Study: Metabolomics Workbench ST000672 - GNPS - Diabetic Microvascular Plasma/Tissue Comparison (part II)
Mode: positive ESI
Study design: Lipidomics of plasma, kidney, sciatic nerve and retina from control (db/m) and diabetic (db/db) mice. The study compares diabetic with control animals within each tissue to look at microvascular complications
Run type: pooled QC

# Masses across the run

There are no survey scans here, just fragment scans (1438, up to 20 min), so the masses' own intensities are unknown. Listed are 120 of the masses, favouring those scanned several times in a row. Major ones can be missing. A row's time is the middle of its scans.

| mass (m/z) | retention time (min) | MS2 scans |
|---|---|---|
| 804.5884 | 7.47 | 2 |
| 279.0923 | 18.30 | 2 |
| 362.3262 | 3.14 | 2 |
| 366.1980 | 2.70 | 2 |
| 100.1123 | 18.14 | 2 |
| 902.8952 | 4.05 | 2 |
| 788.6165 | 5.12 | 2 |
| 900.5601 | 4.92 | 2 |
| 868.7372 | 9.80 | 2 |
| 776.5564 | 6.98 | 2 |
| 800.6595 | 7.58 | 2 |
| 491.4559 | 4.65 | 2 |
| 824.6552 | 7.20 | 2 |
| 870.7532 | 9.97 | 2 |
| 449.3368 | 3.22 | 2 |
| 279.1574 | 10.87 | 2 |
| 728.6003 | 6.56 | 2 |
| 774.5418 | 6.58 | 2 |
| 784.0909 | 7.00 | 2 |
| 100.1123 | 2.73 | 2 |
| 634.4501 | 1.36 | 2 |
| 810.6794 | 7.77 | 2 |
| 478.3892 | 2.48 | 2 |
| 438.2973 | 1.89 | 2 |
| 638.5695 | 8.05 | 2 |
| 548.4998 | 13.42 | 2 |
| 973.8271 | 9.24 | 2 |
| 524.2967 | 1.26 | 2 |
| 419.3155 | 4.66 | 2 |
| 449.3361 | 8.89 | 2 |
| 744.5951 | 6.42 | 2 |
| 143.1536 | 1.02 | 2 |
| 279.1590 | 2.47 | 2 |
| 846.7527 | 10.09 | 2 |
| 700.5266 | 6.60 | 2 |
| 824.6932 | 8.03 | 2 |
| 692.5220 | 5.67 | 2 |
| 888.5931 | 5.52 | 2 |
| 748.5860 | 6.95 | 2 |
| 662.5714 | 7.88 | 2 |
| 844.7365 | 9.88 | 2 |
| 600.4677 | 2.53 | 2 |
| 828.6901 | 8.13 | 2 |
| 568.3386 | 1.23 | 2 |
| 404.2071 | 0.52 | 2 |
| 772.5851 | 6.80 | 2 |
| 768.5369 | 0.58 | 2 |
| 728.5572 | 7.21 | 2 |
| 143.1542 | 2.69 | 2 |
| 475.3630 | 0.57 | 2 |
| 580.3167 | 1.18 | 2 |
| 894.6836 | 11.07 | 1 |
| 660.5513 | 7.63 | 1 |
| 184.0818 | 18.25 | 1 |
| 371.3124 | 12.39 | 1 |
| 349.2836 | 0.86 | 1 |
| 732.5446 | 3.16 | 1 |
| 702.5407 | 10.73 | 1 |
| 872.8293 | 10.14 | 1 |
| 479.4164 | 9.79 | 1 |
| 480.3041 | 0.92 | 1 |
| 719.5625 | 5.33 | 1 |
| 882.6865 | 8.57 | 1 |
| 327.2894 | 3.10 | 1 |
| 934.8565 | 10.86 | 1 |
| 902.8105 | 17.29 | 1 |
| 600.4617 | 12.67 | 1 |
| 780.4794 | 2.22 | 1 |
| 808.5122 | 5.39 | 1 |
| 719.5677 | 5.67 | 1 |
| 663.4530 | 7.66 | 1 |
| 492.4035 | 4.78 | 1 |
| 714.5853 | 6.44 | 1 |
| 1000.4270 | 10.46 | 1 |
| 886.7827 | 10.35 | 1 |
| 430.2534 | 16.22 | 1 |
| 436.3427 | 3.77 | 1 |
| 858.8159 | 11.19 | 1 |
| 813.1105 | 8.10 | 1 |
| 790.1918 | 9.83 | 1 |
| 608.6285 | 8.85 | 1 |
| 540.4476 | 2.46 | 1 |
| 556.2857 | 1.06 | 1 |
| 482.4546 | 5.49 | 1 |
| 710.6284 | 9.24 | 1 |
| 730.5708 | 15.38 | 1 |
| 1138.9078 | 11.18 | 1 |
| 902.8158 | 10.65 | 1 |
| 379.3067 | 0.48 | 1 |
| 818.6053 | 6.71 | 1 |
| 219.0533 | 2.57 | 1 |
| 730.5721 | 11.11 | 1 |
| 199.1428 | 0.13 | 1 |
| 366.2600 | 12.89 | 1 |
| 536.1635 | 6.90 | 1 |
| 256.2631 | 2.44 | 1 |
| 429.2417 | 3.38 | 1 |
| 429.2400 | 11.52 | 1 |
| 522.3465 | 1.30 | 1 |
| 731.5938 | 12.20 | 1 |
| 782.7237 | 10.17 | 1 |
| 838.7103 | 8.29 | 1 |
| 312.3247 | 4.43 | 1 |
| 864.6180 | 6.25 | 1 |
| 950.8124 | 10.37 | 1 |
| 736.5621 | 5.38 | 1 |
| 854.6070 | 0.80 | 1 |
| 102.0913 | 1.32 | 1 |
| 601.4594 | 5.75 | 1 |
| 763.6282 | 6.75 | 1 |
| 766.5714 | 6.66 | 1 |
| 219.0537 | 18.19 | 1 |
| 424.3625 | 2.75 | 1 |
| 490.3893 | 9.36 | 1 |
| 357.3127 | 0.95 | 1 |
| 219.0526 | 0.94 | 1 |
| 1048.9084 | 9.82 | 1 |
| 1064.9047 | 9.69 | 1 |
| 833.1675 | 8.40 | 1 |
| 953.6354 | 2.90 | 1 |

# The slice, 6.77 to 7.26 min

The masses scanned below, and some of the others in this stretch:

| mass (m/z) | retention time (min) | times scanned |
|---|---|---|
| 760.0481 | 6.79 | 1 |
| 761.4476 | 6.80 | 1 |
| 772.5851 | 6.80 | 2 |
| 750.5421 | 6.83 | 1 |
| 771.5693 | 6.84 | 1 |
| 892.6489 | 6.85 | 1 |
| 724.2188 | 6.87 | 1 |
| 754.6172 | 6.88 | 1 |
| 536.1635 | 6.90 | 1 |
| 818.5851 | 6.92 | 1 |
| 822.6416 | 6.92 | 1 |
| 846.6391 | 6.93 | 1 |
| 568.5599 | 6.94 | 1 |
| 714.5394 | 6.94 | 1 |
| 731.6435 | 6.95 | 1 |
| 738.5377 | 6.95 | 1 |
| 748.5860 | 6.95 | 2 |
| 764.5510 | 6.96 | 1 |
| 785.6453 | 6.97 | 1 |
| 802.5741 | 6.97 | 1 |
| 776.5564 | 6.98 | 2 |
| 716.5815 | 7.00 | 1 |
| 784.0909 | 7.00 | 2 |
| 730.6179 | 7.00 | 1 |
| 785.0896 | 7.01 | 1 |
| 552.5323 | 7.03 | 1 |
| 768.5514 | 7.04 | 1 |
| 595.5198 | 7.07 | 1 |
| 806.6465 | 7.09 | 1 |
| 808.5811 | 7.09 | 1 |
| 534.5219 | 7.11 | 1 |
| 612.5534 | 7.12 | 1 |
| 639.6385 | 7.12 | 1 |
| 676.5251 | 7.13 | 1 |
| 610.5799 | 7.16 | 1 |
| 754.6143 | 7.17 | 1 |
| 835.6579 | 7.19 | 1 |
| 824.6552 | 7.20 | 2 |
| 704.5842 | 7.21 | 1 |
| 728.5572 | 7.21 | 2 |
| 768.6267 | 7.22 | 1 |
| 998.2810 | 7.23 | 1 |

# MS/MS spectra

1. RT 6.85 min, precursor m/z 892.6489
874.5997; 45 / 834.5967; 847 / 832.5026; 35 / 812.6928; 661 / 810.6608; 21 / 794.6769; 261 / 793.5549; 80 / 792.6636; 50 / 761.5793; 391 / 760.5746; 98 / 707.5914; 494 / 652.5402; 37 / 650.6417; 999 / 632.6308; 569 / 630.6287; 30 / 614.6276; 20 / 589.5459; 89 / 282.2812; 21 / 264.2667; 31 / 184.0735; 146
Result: A weak lead: SHexCer 42:1;O2, C48H93NO11S, [M+H]+. (p = 0.59).
Peak formulas, by exact mass:
812.6928: C48H94NO8+ (loss of SO3)
794.6769: C44H92NO10+ (loss of C4H2OS)
793.5549: C42H81O11S+ (loss of C6H13N)

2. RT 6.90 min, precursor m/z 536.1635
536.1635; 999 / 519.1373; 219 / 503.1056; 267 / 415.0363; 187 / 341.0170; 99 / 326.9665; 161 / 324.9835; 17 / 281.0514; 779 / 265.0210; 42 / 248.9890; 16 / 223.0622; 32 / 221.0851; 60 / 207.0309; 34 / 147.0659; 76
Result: Likely siloxane background ion. (p = 0.95)

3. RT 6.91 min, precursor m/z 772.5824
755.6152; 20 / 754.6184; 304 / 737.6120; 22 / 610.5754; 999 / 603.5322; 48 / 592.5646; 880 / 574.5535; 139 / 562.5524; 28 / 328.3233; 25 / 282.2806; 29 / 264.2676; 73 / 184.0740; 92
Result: Best ion formula, uncertain: C43H83NO8P+.
Peak formulas, by exact mass:
610.5754: C38H76NO4+ (loss of C5H7O4P)
603.5322: C39H71O4+ (loss of C4H12NO4P)
592.5646: C38H74NO3+ (loss of C5H9O5P)
574.5535: C38H72NO2+ (loss of C5H11O6P)
264.2676: C18H34N+
184.0740: C5H15NO4P+

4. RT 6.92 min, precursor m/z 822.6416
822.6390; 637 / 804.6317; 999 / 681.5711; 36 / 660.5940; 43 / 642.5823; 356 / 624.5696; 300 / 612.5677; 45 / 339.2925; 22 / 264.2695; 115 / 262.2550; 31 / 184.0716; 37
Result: Losses from the precursor: H2O to 804.6317, C6H12O6 to 642.5823. Formula: undetermined. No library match.

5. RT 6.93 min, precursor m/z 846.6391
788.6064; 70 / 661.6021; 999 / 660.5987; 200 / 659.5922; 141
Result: A weak lead: PC O-42:7, C50H88NO7P, [M+H]+. A better scan would help confirm this. (p = 0.56)

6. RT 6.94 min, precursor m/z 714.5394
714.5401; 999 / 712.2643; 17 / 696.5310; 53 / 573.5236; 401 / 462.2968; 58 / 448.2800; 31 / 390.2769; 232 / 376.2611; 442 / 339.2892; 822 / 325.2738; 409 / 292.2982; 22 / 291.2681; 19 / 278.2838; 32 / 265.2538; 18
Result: Best ion formula, uncertain: C40H77NO7P+.
Peak formulas, by exact mass:
714.5401: C40H77NO7P+ precursor
696.5310: C40H75NO6P+ (loss of H2O)
573.5236: C38H69O3+ (loss of C2H8NO4P)
462.2968: C23H45NO6P+
390.2769: C20H41NO4P+
376.2611: C19H39NO4P+
339.2892: C21H39O3+
325.2738: C20H37O3+

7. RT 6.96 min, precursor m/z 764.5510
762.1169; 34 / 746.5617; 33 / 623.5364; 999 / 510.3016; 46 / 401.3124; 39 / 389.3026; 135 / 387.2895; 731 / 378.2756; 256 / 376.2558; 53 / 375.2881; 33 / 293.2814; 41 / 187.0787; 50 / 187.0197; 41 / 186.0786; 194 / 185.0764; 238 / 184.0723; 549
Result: Ion formula C44H79NO7P+; adduct and structure open.

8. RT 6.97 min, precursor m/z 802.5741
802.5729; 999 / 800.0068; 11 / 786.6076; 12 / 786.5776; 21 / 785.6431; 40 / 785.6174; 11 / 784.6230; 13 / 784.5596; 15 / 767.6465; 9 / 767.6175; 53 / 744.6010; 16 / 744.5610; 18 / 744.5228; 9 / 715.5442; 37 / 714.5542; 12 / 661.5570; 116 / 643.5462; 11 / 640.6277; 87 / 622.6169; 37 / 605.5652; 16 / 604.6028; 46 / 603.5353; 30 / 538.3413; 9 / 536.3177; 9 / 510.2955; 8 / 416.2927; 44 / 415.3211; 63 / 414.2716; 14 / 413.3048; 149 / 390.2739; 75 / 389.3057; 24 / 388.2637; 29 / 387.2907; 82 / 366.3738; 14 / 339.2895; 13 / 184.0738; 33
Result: Best ion formula, uncertain: C47H81NO7P+. (p = 0.81).
Peak formulas, by exact mass:
802.5729: C47H81NO7P+ precursor
784.5596: C47H79NO6P+ (loss of H2O)
715.5442: C44H76O5P+ (loss of C3H5NO2)
661.5570: C45H73O3+ (loss of C2H8NO4P)
603.5353: C39H71O4+ (loss of C8H10NO3P)
536.3177: C29H47NO6P+
510.2955: C27H45NO6P+
415.3211: C27H43O3+
389.3057: C25H41O3+
387.2907: C25H39O3+
366.3738: C24H48NO+
339.2895: C21H39O3+
184.0738: C5H15NO4P+

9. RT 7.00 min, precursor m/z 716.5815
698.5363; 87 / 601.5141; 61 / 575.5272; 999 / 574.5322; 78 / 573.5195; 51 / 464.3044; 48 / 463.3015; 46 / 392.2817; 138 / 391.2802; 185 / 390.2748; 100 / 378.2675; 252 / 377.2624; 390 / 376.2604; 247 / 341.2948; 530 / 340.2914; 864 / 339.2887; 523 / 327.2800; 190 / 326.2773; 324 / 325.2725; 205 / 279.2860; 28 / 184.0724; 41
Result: Best ion formula, uncertain: C44H78NO6+. The call may need more than this one scan. (p = 0.51).
Peak formulas, by exact mass:
575.5272: C34H71O6+ (loss of C10H7N)
464.3044: C26H42NO6+
392.2817: C23H38NO4+
376.2604: C23H36O4+•
339.2887: C21H39O3+
325.2725: C20H37O3+

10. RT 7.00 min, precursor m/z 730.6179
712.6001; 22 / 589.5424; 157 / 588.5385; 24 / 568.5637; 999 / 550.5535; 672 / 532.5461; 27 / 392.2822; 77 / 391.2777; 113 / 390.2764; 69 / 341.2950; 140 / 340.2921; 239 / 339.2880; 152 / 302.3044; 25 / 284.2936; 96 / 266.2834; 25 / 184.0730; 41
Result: Likely the lipid HexCer 36:0;O2 (C42H83NO8, [M+H]+). (p = 0.77).
Peak formulas, by exact mass:
589.5424: C35H73O6+ (loss of C7H11NO2)
568.5637: C36H74NO3+ (loss of C6H10O5)
550.5535: C36H72NO2+ (loss of C6H12O6)
392.2822: C23H38NO4+
339.2880: C21H39O3+
284.2936: C18H38NO+

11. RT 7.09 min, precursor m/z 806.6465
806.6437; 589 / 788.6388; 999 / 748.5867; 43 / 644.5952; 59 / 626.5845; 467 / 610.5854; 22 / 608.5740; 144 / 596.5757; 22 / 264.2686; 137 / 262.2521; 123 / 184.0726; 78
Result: Losses from the precursor: H2O to 788.6388, C6H12O6 to 626.5845. Formula: undetermined. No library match. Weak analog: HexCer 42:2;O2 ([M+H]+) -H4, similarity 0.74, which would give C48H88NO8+.

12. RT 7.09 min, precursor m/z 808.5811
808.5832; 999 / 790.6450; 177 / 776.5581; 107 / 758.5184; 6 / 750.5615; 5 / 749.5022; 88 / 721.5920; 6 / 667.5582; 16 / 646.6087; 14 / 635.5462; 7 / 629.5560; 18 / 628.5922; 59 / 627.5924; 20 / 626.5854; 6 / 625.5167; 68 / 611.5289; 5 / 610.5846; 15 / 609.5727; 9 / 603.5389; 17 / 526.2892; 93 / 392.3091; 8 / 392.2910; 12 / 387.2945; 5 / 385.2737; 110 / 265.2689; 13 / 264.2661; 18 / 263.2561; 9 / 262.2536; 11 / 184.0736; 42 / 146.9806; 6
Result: Best ion formula, uncertain: C44H84NNaO8P+. (p = 0.59).
Peak formulas, by exact mass:
808.5832: C44H84NNaO8P+ precursor
776.5581: C43H80NNaO7P+ (loss of CH4O)
627.5924: C39H79O5+ (loss of C5H5NNaO3P)
526.2892: C25H46NNaO7P+
264.2661: C16H35NNa+
262.2536: C18H32N+

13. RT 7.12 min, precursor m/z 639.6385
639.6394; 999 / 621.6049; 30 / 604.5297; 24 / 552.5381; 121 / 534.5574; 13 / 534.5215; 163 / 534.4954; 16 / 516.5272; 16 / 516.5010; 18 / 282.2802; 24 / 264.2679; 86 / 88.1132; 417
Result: By mass alone: 88.1132 C5H14N+. Candidate ion formulas, none certain: C40H83N2O3+ 0.43. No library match.

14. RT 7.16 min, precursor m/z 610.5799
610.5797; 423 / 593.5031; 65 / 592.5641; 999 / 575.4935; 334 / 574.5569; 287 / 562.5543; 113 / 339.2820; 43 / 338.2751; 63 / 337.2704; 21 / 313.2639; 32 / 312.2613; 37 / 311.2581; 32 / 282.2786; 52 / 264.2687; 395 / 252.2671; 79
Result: Best ion formula, uncertain: C38H76NO4+. A better scan would help confirm this. (p = 0.67).
Peak formulas, by exact mass:
610.5797: C38H76NO4+ precursor
592.5641: C38H74NO3+ (loss of H2O)
574.5569: C38H72NO2+ (loss of 2 H2O)
562.5543: C37H72NO2+ (loss of CH4O2)
282.2786: C18H36NO+
264.2687: C18H34N+

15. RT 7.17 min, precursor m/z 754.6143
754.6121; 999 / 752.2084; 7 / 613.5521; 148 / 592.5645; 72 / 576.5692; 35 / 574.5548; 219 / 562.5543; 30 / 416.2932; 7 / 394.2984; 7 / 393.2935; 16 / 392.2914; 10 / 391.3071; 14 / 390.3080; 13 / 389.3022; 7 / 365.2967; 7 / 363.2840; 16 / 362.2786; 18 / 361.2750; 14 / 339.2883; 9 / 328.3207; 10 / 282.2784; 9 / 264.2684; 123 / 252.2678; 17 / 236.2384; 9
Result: The fragments point to hexosylceramide: HexCer 18:1;O2/20:1, C44H83NO8, [M+H]+. Double-bond positions are not determined.
Peak formulas, by exact mass:
754.6121: C44H84NO8+ precursor
613.5521: C41H73O3+
592.5645: C38H74NO3+ (loss of C6H10O5)
576.5692: C38H74NO2+ (loss of C6H10O6)
574.5548: C38H72NO2+ (loss of C6H12O6)
562.5543: C37H72NO2+ (loss of C7H12O6)
391.3071: C21H43O6+
361.2750: C23H37O3+
328.3207: C20H42NO2+
282.2784: C18H36NO+
264.2684: C18H34N+
252.2678: C17H34N+
236.2384: C16H30N+

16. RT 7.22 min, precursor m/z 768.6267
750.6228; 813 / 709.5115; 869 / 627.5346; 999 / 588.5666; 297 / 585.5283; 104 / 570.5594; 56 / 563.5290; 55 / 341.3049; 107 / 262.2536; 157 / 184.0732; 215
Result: Losses from the precursor: H2O to 750.6228, C6H12O6 to 588.5666. Formula: undetermined. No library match.

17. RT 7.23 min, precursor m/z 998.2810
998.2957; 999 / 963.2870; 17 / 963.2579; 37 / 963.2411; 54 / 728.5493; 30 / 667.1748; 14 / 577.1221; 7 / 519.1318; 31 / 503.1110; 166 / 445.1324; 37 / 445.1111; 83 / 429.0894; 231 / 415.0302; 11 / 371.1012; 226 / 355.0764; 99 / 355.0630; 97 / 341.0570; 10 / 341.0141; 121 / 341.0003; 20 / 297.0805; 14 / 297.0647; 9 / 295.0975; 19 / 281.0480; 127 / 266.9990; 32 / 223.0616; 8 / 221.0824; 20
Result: Likely siloxane background ion. (p = 0.95)

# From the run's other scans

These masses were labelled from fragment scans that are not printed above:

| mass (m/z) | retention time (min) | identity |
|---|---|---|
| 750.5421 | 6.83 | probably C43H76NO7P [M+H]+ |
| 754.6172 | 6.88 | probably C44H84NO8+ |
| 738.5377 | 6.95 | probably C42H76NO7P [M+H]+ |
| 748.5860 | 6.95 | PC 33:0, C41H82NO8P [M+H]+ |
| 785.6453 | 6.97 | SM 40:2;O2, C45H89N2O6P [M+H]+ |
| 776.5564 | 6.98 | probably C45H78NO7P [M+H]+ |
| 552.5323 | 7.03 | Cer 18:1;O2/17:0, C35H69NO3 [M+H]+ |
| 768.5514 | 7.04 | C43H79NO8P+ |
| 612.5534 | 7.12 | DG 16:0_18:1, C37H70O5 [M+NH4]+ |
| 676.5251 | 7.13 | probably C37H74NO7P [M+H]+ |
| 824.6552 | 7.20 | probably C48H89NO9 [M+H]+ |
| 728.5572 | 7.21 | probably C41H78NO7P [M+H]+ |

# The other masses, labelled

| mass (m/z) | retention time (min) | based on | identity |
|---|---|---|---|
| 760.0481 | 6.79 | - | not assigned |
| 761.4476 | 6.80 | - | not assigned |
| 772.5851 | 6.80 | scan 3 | tentatively C43H83NO8P+ |
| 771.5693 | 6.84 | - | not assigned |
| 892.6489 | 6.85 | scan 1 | tentatively SHexCer 42:1;O2, C48H93NO11S [M+H]+ |
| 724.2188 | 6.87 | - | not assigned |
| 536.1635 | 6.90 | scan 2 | probably a siloxane background ion |
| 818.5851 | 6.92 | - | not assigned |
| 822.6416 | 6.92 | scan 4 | not assigned |
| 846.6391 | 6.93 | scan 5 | tentatively PC O-42:7, C50H88NO7P [M+H]+ |
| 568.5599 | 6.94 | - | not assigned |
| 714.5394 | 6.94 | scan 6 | tentatively C40H77NO7P+ |
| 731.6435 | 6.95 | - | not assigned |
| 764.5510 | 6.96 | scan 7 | probably C44H79NO7P+ |
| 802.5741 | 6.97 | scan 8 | tentatively C47H81NO7P+ |
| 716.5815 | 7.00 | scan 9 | tentatively C44H78NO6+ |
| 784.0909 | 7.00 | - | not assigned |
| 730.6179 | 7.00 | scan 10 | likely HexCer 36:0;O2, C42H83NO8 [M+H]+ |
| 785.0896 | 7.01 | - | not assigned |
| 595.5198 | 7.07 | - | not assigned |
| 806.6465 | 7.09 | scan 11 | not assigned |
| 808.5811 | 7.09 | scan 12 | tentatively C44H84NNaO8P+ |
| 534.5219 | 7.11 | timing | probably [M+H-H2O]+ of the molecule that gives 552.5323 (Cer 18:1;O2/17:0) |
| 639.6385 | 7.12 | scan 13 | not assigned |
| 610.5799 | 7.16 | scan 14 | tentatively C38H76NO4+ |
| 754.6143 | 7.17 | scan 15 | HexCer 18:1;O2/20:1, C44H83NO8 [M+H]+ |
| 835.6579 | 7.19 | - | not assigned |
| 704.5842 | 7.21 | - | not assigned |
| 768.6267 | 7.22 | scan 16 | not assigned |
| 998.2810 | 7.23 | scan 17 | probably a siloxane background ion |

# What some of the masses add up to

- At 7.03 min, 2 masses probably come from one molecule, Cer 18:1;O2/17:0 (C35H69NO3): 552.5323 [M+H]+ and 534.5219 [M+H-H2O]+.